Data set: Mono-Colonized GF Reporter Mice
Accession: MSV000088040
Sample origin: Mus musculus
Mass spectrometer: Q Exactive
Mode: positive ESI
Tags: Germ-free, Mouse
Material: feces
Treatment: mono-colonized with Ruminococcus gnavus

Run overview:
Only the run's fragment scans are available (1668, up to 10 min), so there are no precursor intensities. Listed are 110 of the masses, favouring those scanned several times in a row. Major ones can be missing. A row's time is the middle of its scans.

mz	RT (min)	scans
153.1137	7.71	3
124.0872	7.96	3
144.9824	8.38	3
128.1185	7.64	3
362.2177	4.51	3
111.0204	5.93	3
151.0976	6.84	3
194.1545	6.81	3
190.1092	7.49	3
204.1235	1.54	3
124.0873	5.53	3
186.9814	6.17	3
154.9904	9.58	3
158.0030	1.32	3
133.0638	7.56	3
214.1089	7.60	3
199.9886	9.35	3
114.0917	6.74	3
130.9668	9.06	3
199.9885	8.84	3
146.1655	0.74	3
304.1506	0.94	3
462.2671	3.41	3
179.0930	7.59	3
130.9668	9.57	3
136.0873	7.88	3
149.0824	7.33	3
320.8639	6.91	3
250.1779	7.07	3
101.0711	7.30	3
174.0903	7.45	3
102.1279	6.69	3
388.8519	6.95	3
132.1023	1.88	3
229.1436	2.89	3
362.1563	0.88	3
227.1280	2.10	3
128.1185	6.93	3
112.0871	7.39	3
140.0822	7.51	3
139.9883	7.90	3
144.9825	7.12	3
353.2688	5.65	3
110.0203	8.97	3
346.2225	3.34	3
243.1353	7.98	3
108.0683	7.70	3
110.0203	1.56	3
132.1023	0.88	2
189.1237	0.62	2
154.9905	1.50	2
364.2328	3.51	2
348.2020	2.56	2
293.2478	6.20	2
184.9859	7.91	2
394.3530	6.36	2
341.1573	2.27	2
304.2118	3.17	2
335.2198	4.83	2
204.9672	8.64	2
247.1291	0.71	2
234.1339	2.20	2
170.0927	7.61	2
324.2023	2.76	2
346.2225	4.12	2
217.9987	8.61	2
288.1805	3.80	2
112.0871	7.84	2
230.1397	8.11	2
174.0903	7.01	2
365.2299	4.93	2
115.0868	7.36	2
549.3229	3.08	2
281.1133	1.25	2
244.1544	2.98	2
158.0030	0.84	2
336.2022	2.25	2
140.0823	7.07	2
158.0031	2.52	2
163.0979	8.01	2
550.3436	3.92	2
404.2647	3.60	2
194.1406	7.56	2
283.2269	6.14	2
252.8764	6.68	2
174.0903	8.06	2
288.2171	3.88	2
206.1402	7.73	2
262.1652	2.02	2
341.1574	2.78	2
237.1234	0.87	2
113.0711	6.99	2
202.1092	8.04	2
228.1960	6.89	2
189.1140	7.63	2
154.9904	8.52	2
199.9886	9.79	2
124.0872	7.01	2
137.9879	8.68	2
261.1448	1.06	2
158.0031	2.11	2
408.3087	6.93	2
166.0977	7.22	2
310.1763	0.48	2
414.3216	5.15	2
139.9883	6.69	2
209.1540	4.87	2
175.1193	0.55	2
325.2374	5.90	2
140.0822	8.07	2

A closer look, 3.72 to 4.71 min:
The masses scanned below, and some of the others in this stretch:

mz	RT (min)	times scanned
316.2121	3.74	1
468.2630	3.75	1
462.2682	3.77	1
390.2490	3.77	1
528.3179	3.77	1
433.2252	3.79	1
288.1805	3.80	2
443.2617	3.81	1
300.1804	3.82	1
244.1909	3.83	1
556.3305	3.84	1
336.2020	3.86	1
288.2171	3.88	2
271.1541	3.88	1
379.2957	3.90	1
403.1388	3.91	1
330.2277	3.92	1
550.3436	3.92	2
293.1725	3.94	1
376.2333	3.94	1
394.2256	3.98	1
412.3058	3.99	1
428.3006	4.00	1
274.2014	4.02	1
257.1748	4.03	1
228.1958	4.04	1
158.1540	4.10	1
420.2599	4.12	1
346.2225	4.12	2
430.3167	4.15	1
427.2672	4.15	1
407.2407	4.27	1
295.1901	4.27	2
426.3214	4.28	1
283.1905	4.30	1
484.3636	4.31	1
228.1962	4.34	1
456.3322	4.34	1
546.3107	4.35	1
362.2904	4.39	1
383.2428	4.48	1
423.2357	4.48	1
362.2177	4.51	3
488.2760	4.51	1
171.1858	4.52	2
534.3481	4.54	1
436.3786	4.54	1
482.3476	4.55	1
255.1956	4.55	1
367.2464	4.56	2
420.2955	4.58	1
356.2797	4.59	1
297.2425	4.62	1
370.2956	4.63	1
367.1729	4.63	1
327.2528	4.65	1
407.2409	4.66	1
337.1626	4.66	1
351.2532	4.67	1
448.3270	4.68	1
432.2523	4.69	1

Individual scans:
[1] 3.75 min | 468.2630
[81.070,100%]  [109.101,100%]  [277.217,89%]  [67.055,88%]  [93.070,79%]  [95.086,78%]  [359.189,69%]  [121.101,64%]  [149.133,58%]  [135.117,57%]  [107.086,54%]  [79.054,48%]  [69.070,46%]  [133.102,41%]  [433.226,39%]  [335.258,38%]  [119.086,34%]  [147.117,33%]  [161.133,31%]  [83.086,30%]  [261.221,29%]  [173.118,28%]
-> Precursor loses H2O + NH3 to 433.226. Fragments with one fitting formula: 173.118 C9H17O3+, 161.133 C12H17+, 149.133 C11H17+, 147.117 C11H15+, 135.117 C10H15+, 133.102 C10H13+, 121.101 C9H13+, 119.086 C9H11+, 109.101 C8H13+, 107.086 C8H11+, 95.086 C7H11+, 93.070 C7H9+, 83.086 C6H11+, 81.070 C6H9+, 79.054 C6H7+, 69.070 C5H9+, 67.055 C5H7+. Ranked ion formulas (unconfirmed): C21H42NO8S+, score 0.38.

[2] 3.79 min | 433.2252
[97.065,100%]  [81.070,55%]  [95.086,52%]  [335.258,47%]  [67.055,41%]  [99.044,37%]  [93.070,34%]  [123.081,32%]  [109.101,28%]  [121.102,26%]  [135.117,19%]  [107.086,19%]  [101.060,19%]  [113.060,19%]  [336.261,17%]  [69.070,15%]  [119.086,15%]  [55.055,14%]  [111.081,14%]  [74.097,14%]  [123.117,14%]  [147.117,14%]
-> Fragments with one fitting formula: 147.117 C11H15+, 135.117 C10H15+, 123.117 C9H15+, 123.081 C8H11O+, 121.102 C9H13+, 119.086 C9H11+, 113.060 C6H9O2+, 111.081 C7H11O+, 109.101 C8H13+, 107.086 C8H11+, 101.060 C5H9O2+, 99.044 C5H7O2+, 97.065 C6H9O+, 95.086 C7H11+, 93.070 C7H9+, 81.070 C6H9+, 74.097 C4H12N+, 69.070 C5H9+, 67.055 C5H7+, 55.055 C4H7+.

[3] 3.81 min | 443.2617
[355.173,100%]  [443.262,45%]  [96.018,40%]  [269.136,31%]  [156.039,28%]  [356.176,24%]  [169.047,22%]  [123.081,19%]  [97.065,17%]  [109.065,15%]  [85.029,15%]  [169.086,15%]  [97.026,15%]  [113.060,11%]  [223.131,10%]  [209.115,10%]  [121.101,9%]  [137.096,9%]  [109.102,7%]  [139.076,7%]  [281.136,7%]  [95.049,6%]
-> Fragments with one fitting formula: 139.076 C8H11O2+, 137.096 C9H13O+, 123.081 C8H11O+, 121.101 C9H13+, 113.060 C6H9O2+, 109.102 C8H13+, 109.065 C7H9O+, 97.065 C6H9O+, 95.049 C6H7O+, 85.029 C4H5O2+.

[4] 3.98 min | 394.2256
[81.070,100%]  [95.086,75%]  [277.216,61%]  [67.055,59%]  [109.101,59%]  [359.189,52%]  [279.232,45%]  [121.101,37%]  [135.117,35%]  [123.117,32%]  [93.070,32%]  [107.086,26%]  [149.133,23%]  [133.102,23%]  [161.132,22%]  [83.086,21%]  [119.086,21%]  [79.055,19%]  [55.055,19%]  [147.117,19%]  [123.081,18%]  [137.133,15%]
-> Likely formula C18H32O6S ([M+NH4]+, ion C18H36NO6S+).
Annotated peaks:
m/z 55.055 C4H7+
m/z 67.055 C5H7+
m/z 79.055 C6H7+
m/z 81.070 C6H9+
m/z 83.086 C6H11+
m/z 93.070 C7H9+
m/z 95.086 C7H11+
m/z 107.086 C8H11+
m/z 109.101 C8H13+
m/z 119.086 C9H11+
m/z 121.101 C9H13+
m/z 123.081 C8H11O+
m/z 123.117 C9H15+
m/z 133.102 C10H13+
m/z 135.117 C10H15+
m/z 137.133 C10H17+
m/z 147.117 C11H15+
m/z 149.133 C11H17+
m/z 161.132 C12H17+
m/z 359.189 C18H31O5S+ loss of H2O + NH3

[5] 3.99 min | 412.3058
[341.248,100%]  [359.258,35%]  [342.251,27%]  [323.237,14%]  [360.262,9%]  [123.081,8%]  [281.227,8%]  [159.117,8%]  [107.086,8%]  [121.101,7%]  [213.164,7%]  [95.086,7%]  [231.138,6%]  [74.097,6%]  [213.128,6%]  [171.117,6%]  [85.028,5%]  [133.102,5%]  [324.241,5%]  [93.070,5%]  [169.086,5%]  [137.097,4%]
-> The ion is C23H42NO5+.
Annotated peaks:
m/z 85.028 C4H5O2+
m/z 93.070 C7H9+
m/z 95.086 C7H11+
m/z 107.086 C8H11+
m/z 121.101 C9H13+
m/z 123.081 C8H11O+
m/z 133.102 C10H13+
m/z 137.097 C9H13O+
m/z 159.117 C12H15+
m/z 169.086 C9H13O3+
m/z 171.117 C13H15+
m/z 213.128 C15H17O+
m/z 213.164 C16H21+
m/z 281.227 C21H29+
m/z 323.237 C23H31O+
m/z 341.248 C23H33O2+
m/z 359.258 C23H35O3+ loss of 2 H2O + NH3

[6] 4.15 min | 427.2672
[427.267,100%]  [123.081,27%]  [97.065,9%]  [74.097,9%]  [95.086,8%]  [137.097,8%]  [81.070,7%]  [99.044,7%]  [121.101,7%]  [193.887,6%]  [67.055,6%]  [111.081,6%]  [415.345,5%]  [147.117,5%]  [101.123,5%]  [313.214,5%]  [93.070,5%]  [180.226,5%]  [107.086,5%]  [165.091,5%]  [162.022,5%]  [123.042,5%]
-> Likely formula C21H40O7 ([M+Na]+, ion C21H40NaO7+). Another ion of the same compound would help confirm this.
Annotated peaks:
m/z 67.055 C5H7+
m/z 81.070 C6H9+
m/z 93.070 C7H9+
m/z 95.086 C7H11+
m/z 97.065 C6H9O+
m/z 99.044 C5H7O2+
m/z 107.086 C8H11+
m/z 111.081 C7H11O+
m/z 121.101 C9H13+
m/z 123.042 C5H8NaO2+
m/z 123.081 C8H11O+
m/z 137.097 C9H13O+
m/z 147.117 C11H15+
m/z 165.091 C10H13O2+
m/z 427.267 C21H40NaO7+ precursor

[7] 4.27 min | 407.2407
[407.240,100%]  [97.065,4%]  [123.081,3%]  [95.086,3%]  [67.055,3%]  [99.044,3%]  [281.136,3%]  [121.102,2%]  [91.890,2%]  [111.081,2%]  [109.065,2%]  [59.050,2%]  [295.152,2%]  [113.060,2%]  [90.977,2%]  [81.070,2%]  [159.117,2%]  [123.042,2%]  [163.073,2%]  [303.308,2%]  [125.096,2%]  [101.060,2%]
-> Tentative composition C21H36NaO6+.
Annotated peaks:
m/z 59.050 C3H7O+
m/z 67.055 C5H7+
m/z 81.070 C6H9+
m/z 95.086 C7H11+
m/z 97.065 C6H9O+
m/z 99.044 C5H7O2+
m/z 101.060 C5H9O2+
m/z 109.065 C7H9O+
m/z 111.081 C7H11O+
m/z 113.060 C6H9O2+
m/z 121.102 C9H13+
m/z 123.042 C5H8NaO2+
m/z 123.081 C8H11O+
m/z 125.096 C8H13O+
m/z 159.117 C12H15+
m/z 163.073 C8H12NaO2+
m/z 281.136 C13H22NaO5+ loss of C8H14O
m/z 295.152 C14H24NaO5+ loss of C7H12O
m/z 407.240 C21H36NaO6+ precursor

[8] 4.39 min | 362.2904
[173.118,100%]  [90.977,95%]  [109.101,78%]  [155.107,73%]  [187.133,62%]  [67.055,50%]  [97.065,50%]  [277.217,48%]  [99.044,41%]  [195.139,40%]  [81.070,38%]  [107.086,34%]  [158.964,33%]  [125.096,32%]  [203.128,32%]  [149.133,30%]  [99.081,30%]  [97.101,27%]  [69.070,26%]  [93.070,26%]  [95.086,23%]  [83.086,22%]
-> Likely formula C19H36O5 ([M+NH4]+, ion C19H40NO5+).
Annotated peaks:
m/z 67.055 C5H7+
m/z 69.070 C5H9+
m/z 81.070 C6H9+
m/z 83.086 C6H11+
m/z 93.070 C7H9+
m/z 95.086 C7H11+
m/z 97.065 C6H9O+
m/z 97.101 C7H13+
m/z 99.044 C5H7O2+
m/z 99.081 C6H11O+
m/z 107.086 C8H11+
m/z 109.101 C8H13+
m/z 125.096 C8H13O+
m/z 149.133 C11H17+
m/z 155.107 C9H15O2+
m/z 173.118 C9H17O3+ loss of C10H23NO2
m/z 187.133 C10H19O3+ loss of C9H21NO2
m/z 195.139 C12H19O2+
m/z 203.128 C10H19O4+ loss of C9H21NO
m/z 277.217 C18H29O2+

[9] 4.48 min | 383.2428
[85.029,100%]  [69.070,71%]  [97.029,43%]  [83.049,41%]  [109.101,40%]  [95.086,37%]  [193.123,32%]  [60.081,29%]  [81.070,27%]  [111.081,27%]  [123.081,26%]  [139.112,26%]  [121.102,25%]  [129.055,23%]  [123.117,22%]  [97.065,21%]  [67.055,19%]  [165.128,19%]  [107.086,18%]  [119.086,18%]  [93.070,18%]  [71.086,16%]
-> Tentative composition C21H35O6+.
Annotated peaks:
m/z 67.055 C5H7+
m/z 69.070 C5H9+
m/z 71.086 C5H11+
m/z 81.070 C6H9+
m/z 83.049 C5H7O+
m/z 85.029 C4H5O2+
m/z 93.070 C7H9+
m/z 95.086 C7H11+
m/z 97.029 C5H5O2+
m/z 97.065 C6H9O+
m/z 107.086 C8H11+
m/z 109.101 C8H13+
m/z 111.081 C7H11O+
m/z 119.086 C9H11+
m/z 121.102 C9H13+
m/z 123.081 C8H11O+
m/z 123.117 C9H15+
m/z 129.055 C6H9O3+
m/z 139.112 C9H15O+
m/z 165.128 C11H17O+
m/z 193.123 C12H17O2+ loss of C9H18O4

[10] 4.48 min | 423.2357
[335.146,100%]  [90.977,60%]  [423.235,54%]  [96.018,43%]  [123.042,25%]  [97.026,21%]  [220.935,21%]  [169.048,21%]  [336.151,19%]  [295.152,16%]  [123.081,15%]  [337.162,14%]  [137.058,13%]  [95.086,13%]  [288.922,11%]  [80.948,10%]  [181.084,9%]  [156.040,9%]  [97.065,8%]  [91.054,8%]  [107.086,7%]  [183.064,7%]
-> Tentative composition C21H36NaO7+.
Annotated peaks:
m/z 91.054 C7H7+
m/z 95.086 C7H11+
m/z 97.026 C3H6NaO2+
m/z 97.065 C6H9O+
m/z 107.086 C8H11+
m/z 123.042 C5H8NaO2+
m/z 123.081 C8H11O+
m/z 137.058 C6H10NaO2+
m/z 169.048 C6H10NaO4+
m/z 181.084 C8H14NaO3+
m/z 183.064 C7H12NaO4+
m/z 295.152 C14H24NaO5+ loss of C7H12O2
m/z 335.146 C16H24NaO6+ loss of C5H12O
m/z 337.162 C16H26NaO6+ loss of C5H10O
m/z 423.235 C21H36NaO7+ precursor

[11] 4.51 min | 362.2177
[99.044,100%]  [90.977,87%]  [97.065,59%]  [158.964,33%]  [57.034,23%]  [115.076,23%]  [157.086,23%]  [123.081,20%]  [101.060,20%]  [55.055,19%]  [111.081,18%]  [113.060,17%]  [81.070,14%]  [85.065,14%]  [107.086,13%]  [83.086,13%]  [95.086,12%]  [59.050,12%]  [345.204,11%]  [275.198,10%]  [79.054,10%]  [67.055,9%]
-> Likely formula C17H28O7 ([M+NH4]+, ion C17H32NO7+).
Annotated peaks:
m/z 55.055 C4H7+
m/z 57.034 C3H5O+
m/z 59.050 C3H7O+
m/z 67.055 C5H7+
m/z 79.054 C6H7+
m/z 81.070 C6H9+
m/z 83.086 C6H11+
m/z 85.065 C5H9O+
m/z 95.086 C7H11+
m/z 97.065 C6H9O+
m/z 99.044 C5H7O2+
m/z 101.060 C5H9O2+
m/z 107.086 C8H11+
m/z 111.081 C7H11O+
m/z 113.060 C6H9O2+
m/z 115.076 C6H11O2+
m/z 123.081 C8H11O+
m/z 157.086 C8H13O3+

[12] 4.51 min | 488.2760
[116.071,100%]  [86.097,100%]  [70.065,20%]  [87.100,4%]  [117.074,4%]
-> Tentative composition C26H38N3O6+.
Annotated peaks:
m/z 70.065 C4H8N+
m/z 86.097 C5H12N+
m/z 116.071 C5H10NO2+

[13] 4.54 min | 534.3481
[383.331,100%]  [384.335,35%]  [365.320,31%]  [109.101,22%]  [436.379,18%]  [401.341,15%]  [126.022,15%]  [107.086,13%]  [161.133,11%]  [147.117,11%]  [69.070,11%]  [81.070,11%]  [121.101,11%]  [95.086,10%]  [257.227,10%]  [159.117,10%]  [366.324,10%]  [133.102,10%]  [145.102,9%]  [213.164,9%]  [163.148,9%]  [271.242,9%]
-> Fragments with one fitting formula: 163.148 C12H19+, 161.133 C12H17+, 159.117 C12H15+, 147.117 C11H15+, 145.102 C11H13+, 133.102 C10H13+, 121.101 C9H13+, 109.101 C8H13+, 107.086 C8H11+, 95.086 C7H11+, 81.070 C6H9+, 69.070 C5H9+.

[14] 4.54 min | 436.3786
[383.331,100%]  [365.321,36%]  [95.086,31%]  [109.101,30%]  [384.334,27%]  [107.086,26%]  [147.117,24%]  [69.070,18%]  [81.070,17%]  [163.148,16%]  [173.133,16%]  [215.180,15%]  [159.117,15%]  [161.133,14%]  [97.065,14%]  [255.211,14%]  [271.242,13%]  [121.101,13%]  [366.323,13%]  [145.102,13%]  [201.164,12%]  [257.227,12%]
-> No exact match. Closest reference: 24-oxocholesterol (LMST01010133), CC(C)C(=O)CCC(C)C1CCC2C3CC=C4CC(O)CCC4(C)C3CCC12C ([M+NH4]+ 418.3680), shifted by +18.0106 (+H2O). That gives C27H50NO3+. The formula is firmer than the structure.
Annotated peaks:
m/z 69.070 C5H9+
m/z 81.070 C6H9+
m/z 95.086 C7H11+
m/z 107.086 C8H11+
m/z 109.101 C8H13+
m/z 121.101 C9H13+
m/z 145.102 C11H13+
m/z 147.117 C11H15+
m/z 159.117 C12H15+
m/z 161.133 C12H17+
m/z 163.148 C12H19+
m/z 173.133 C13H17+
m/z 201.164 C15H21+
m/z 215.180 C16H23+
m/z 365.321 C27H41+
m/z 383.331 C27H43O+ loss of 2 H2O + NH3

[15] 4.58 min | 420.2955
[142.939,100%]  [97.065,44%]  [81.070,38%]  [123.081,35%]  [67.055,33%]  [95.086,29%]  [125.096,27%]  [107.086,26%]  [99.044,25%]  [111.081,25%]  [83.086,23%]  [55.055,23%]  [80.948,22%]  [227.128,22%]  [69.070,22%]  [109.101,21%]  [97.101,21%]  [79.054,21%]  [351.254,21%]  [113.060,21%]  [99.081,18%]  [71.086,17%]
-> Tentative composition C21H42NO7+. Another ion of the same compound would help confirm this.
Annotated peaks:
m/z 55.055 C4H7+
m/z 67.055 C5H7+
m/z 69.070 C5H9+
m/z 71.086 C5H11+
m/z 79.054 C6H7+
m/z 81.070 C6H9+
m/z 83.086 C6H11+
m/z 95.086 C7H11+
m/z 97.065 C6H9O+
m/z 97.101 C7H13+
m/z 99.044 C5H7O2+
m/z 99.081 C6H11O+
m/z 107.086 C8H11+
m/z 109.101 C8H13+
m/z 111.081 C7H11O+
m/z 113.060 C6H9O2+
m/z 123.081 C8H11O+
m/z 125.096 C8H13O+
m/z 227.128 C12H19O4+

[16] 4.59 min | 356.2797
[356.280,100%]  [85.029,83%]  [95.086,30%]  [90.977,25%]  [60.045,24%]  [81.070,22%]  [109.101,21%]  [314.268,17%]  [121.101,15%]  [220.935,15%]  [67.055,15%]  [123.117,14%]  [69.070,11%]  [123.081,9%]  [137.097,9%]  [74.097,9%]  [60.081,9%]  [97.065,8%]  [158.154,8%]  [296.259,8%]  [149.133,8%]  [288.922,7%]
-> The ion is C20H38NO4+. This scan alone may not settle the call.
Annotated peaks:
m/z 60.045 C2H6NO+
m/z 60.081 C3H10N+
m/z 67.055 C5H7+
m/z 69.070 C5H9+
m/z 74.097 C4H12N+
m/z 81.070 C6H9+
m/z 85.029 C4H5O2+
m/z 95.086 C7H11+
m/z 97.065 C6H9O+
m/z 109.101 C8H13+
m/z 121.101 C9H13+
m/z 123.081 C8H11O+
m/z 123.117 C9H15+
m/z 137.097 C9H13O+
m/z 149.133 C11H17+
m/z 158.154 C9H20NO+ loss of C11H18O3
m/z 296.259 C18H34NO2+ loss of C2H4O2
m/z 356.280 C20H38NO4+ precursor

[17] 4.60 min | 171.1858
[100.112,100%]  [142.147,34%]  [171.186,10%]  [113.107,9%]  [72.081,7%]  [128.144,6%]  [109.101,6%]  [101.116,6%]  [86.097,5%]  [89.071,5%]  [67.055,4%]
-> Likely formula C10H22N2 ([M+H]+, ion C10H23N2+).
Annotated peaks:
m/z 67.055 C5H7+
m/z 72.081 C4H10N+ loss of C6H13N
m/z 86.097 C5H12N+ loss of C5H11N
m/z 100.112 C6H14N+ loss of C4H9N
m/z 113.107 C6H13N2+ loss of C4H10
m/z 128.144 C8H18N+ loss of C2H5N
m/z 171.186 C10H23N2+ precursor
Ranked candidates for C10H22N2 [M+H]+:
N,N,N',N'-tetraethylethene-1,2-diamine, CCN(C=CN(CC)CC)CC, p=0.17
none of these, p=0.83

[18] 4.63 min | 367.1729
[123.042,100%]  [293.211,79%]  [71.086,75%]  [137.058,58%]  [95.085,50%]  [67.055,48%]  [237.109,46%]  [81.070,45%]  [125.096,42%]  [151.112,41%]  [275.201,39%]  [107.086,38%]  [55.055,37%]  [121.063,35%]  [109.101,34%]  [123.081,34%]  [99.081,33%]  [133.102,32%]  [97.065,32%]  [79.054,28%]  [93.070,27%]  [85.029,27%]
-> Tentative composition C17H28NaO7+.
Annotated peaks:
m/z 55.055 C4H7+
m/z 67.055 C5H7+
m/z 71.086 C5H11+
m/z 79.054 C6H7+
m/z 81.070 C6H9+
m/z 85.029 C4H5O2+
m/z 93.070 C7H9+
m/z 95.085 C7H11+
m/z 97.065 C6H9O+
m/z 99.081 C6H11O+
m/z 107.086 C8H11+
m/z 109.101 C8H13+
m/z 121.063 C6H10NaO+
m/z 123.042 C5H8NaO2+
m/z 123.081 C8H11O+
m/z 125.096 C8H13O+
m/z 133.102 C10H13+
m/z 137.058 C6H10NaO2+
m/z 151.112 C10H15O+
m/z 237.109 C11H18NaO4+ loss of C6H10O3

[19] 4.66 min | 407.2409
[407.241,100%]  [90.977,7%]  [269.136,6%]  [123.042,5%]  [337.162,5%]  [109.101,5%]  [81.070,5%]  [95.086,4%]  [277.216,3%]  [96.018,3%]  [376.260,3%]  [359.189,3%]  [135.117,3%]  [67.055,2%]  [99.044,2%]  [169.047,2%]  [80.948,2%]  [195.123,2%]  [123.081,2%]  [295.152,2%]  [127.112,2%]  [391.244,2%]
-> Tentative composition C21H36NaO6+.
Annotated peaks:
m/z 67.055 C5H7+
m/z 81.070 C6H9+
m/z 95.086 C7H11+
m/z 99.044 C5H7O2+
m/z 109.101 C8H13+
m/z 123.042 C5H8NaO2+
m/z 123.081 C8H11O+
m/z 127.112 C8H15O+
m/z 135.117 C10H15+
m/z 169.047 C6H10NaO4+
m/z 195.123 C8H19O5+
m/z 269.136 C12H22NaO5+ loss of C9H14O
m/z 277.216 C18H29O2+ loss of C3H7NaO4
m/z 295.152 C14H24NaO5+ loss of C7H12O
m/z 337.162 C16H26NaO6+ loss of C5H10
m/z 407.241 C21H36NaO6+ precursor

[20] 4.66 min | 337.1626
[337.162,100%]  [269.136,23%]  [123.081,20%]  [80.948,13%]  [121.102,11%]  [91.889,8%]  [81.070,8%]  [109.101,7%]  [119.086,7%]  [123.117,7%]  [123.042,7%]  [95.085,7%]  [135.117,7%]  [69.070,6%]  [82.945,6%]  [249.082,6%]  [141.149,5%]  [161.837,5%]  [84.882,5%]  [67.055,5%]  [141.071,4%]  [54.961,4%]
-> Tentative composition C16H26NaO6+. Another ion of the same compound would help confirm this.
Annotated peaks:
m/z 67.055 C5H7+
m/z 69.070 C5H9+
m/z 81.070 C6H9+
m/z 95.085 C7H11+
m/z 109.101 C8H13+
m/z 119.086 C9H11+
m/z 121.102 C9H13+
m/z 123.042 C5H8NaO2+
m/z 123.081 C8H11O+
m/z 123.117 C9H15+
m/z 135.117 C10H15+
m/z 141.071 C11H9+
m/z 269.136 C12H22NaO5+ loss of C4H4O
m/z 337.162 C16H26NaO6+ precursor

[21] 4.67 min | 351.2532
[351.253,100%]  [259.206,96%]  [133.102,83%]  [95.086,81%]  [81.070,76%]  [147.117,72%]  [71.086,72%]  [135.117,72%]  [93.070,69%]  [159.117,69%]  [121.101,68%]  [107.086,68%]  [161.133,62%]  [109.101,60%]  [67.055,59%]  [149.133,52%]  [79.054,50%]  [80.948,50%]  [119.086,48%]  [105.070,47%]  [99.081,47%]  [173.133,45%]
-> The ion is C21H35O4+.
Annotated peaks:
m/z 67.055 C5H7+
m/z 71.086 C5H11+
m/z 79.054 C6H7+
m/z 81.070 C6H9+
m/z 93.070 C7H9+
m/z 95.086 C7H11+
m/z 99.081 C6H11O+
m/z 105.070 C8H9+
m/z 107.086 C8H11+
m/z 109.101 C8H13+
m/z 119.086 C9H11+
m/z 121.101 C9H13+
m/z 133.102 C10H13+
m/z 135.117 C10H15+
m/z 147.117 C11H15+
m/z 149.133 C11H17+
m/z 159.117 C12H15+ loss of C9H20O4
m/z 161.133 C12H17+ loss of C9H18O4
m/z 173.133 C13H17+ loss of C8H18O4
m/z 259.206 C18H27O+ loss of C3H8O3
m/z 351.253 C21H35O4+ precursor

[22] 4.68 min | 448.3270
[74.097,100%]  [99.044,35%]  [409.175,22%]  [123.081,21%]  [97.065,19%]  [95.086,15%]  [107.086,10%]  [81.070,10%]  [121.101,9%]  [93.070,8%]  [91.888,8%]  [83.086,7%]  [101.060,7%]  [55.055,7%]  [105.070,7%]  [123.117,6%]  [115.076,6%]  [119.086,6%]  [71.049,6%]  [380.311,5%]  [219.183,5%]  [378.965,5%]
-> Ranked ion formulas (unconfirmed): C23H46NO7+, score 0.65. Assuming C23H46NO7+: peaks explained: 123.117 C9H15+, 123.081 C8H11O+, 121.101 C9H13+, 119.086 C9H11+, 115.076 C6H11O2+, 107.086 C8H11+, 105.070 C8H9+, 101.060 C5H9O2+, 99.044 C5H7O2+, 97.065 C6H9O+, 95.086 C7H11+, 93.070 C7H9+, 83.086 C6H11+, 81.070 C6H9+, 71.049 C4H7O+, 55.055 C4H7+.

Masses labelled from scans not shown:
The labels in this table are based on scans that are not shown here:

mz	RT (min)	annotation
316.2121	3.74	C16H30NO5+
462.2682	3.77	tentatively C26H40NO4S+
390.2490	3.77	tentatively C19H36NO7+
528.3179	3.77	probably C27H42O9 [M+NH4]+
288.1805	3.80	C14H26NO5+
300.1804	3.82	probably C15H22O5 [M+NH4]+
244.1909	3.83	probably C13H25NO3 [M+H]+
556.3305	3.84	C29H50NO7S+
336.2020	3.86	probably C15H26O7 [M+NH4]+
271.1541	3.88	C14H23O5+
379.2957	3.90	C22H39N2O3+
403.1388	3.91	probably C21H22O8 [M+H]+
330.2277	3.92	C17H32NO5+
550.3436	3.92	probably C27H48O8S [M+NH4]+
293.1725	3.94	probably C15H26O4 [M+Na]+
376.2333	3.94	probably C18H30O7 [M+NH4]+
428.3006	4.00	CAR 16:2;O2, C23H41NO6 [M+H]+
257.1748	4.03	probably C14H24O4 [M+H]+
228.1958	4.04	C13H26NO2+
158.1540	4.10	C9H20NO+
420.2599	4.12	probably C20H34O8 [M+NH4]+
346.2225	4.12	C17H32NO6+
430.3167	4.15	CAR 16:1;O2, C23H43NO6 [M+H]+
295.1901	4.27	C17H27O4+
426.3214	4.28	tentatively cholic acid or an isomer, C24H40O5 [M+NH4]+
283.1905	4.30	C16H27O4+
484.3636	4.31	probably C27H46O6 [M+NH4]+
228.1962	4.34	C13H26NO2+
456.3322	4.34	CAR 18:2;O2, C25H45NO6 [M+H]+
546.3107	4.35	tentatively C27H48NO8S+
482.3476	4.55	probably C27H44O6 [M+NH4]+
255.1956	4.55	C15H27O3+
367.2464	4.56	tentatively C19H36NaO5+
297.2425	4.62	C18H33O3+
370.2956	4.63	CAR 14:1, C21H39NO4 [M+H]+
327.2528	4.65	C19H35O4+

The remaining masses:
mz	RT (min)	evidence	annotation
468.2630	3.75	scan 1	unlabelled
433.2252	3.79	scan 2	unlabelled
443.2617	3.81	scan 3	unlabelled
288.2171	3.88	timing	probably [M+NH4]+ of the molecule that gives 293.1725 (C15H26O4)
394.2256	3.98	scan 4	probably C18H32O6S [M+NH4]+
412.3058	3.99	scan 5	C23H42NO5+
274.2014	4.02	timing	probably [M+NH4]+ of the molecule that gives 257.1748 (C14H24O4)
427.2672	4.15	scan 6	probably C21H40O7 [M+Na]+
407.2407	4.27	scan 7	tentatively C21H36NaO6+
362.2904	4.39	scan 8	probably C19H36O5 [M+NH4]+
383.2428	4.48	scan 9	tentatively C21H35O6+
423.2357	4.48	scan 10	tentatively C21H36NaO7+
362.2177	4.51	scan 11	probably C17H28O7 [M+NH4]+
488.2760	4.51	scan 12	tentatively C26H38N3O6+
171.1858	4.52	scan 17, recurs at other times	probably C10H22N2 [M+H]+ (perhaps background, or a peak's tail)
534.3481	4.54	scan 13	unlabelled
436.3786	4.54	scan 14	C27H50NO3+
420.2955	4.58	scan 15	tentatively C21H42NO7+
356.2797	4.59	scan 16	probably C20H38NO4+
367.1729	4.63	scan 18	tentatively C17H28NaO7+
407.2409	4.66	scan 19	tentatively C21H36NaO6+
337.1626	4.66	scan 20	tentatively C16H26NaO6+
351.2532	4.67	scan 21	C21H35O4+
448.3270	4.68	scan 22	unlabelled
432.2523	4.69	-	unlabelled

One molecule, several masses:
- At 3.94 min, 2 masses probably come from one molecule, C15H26O4: 293.1725 [M+Na]+ and 288.2171 [M+NH4]+.
- At 4.03 min, 2 masses probably come from one molecule, C14H24O4: 257.1748 [M+H]+ and 274.2014 [M+NH4]+.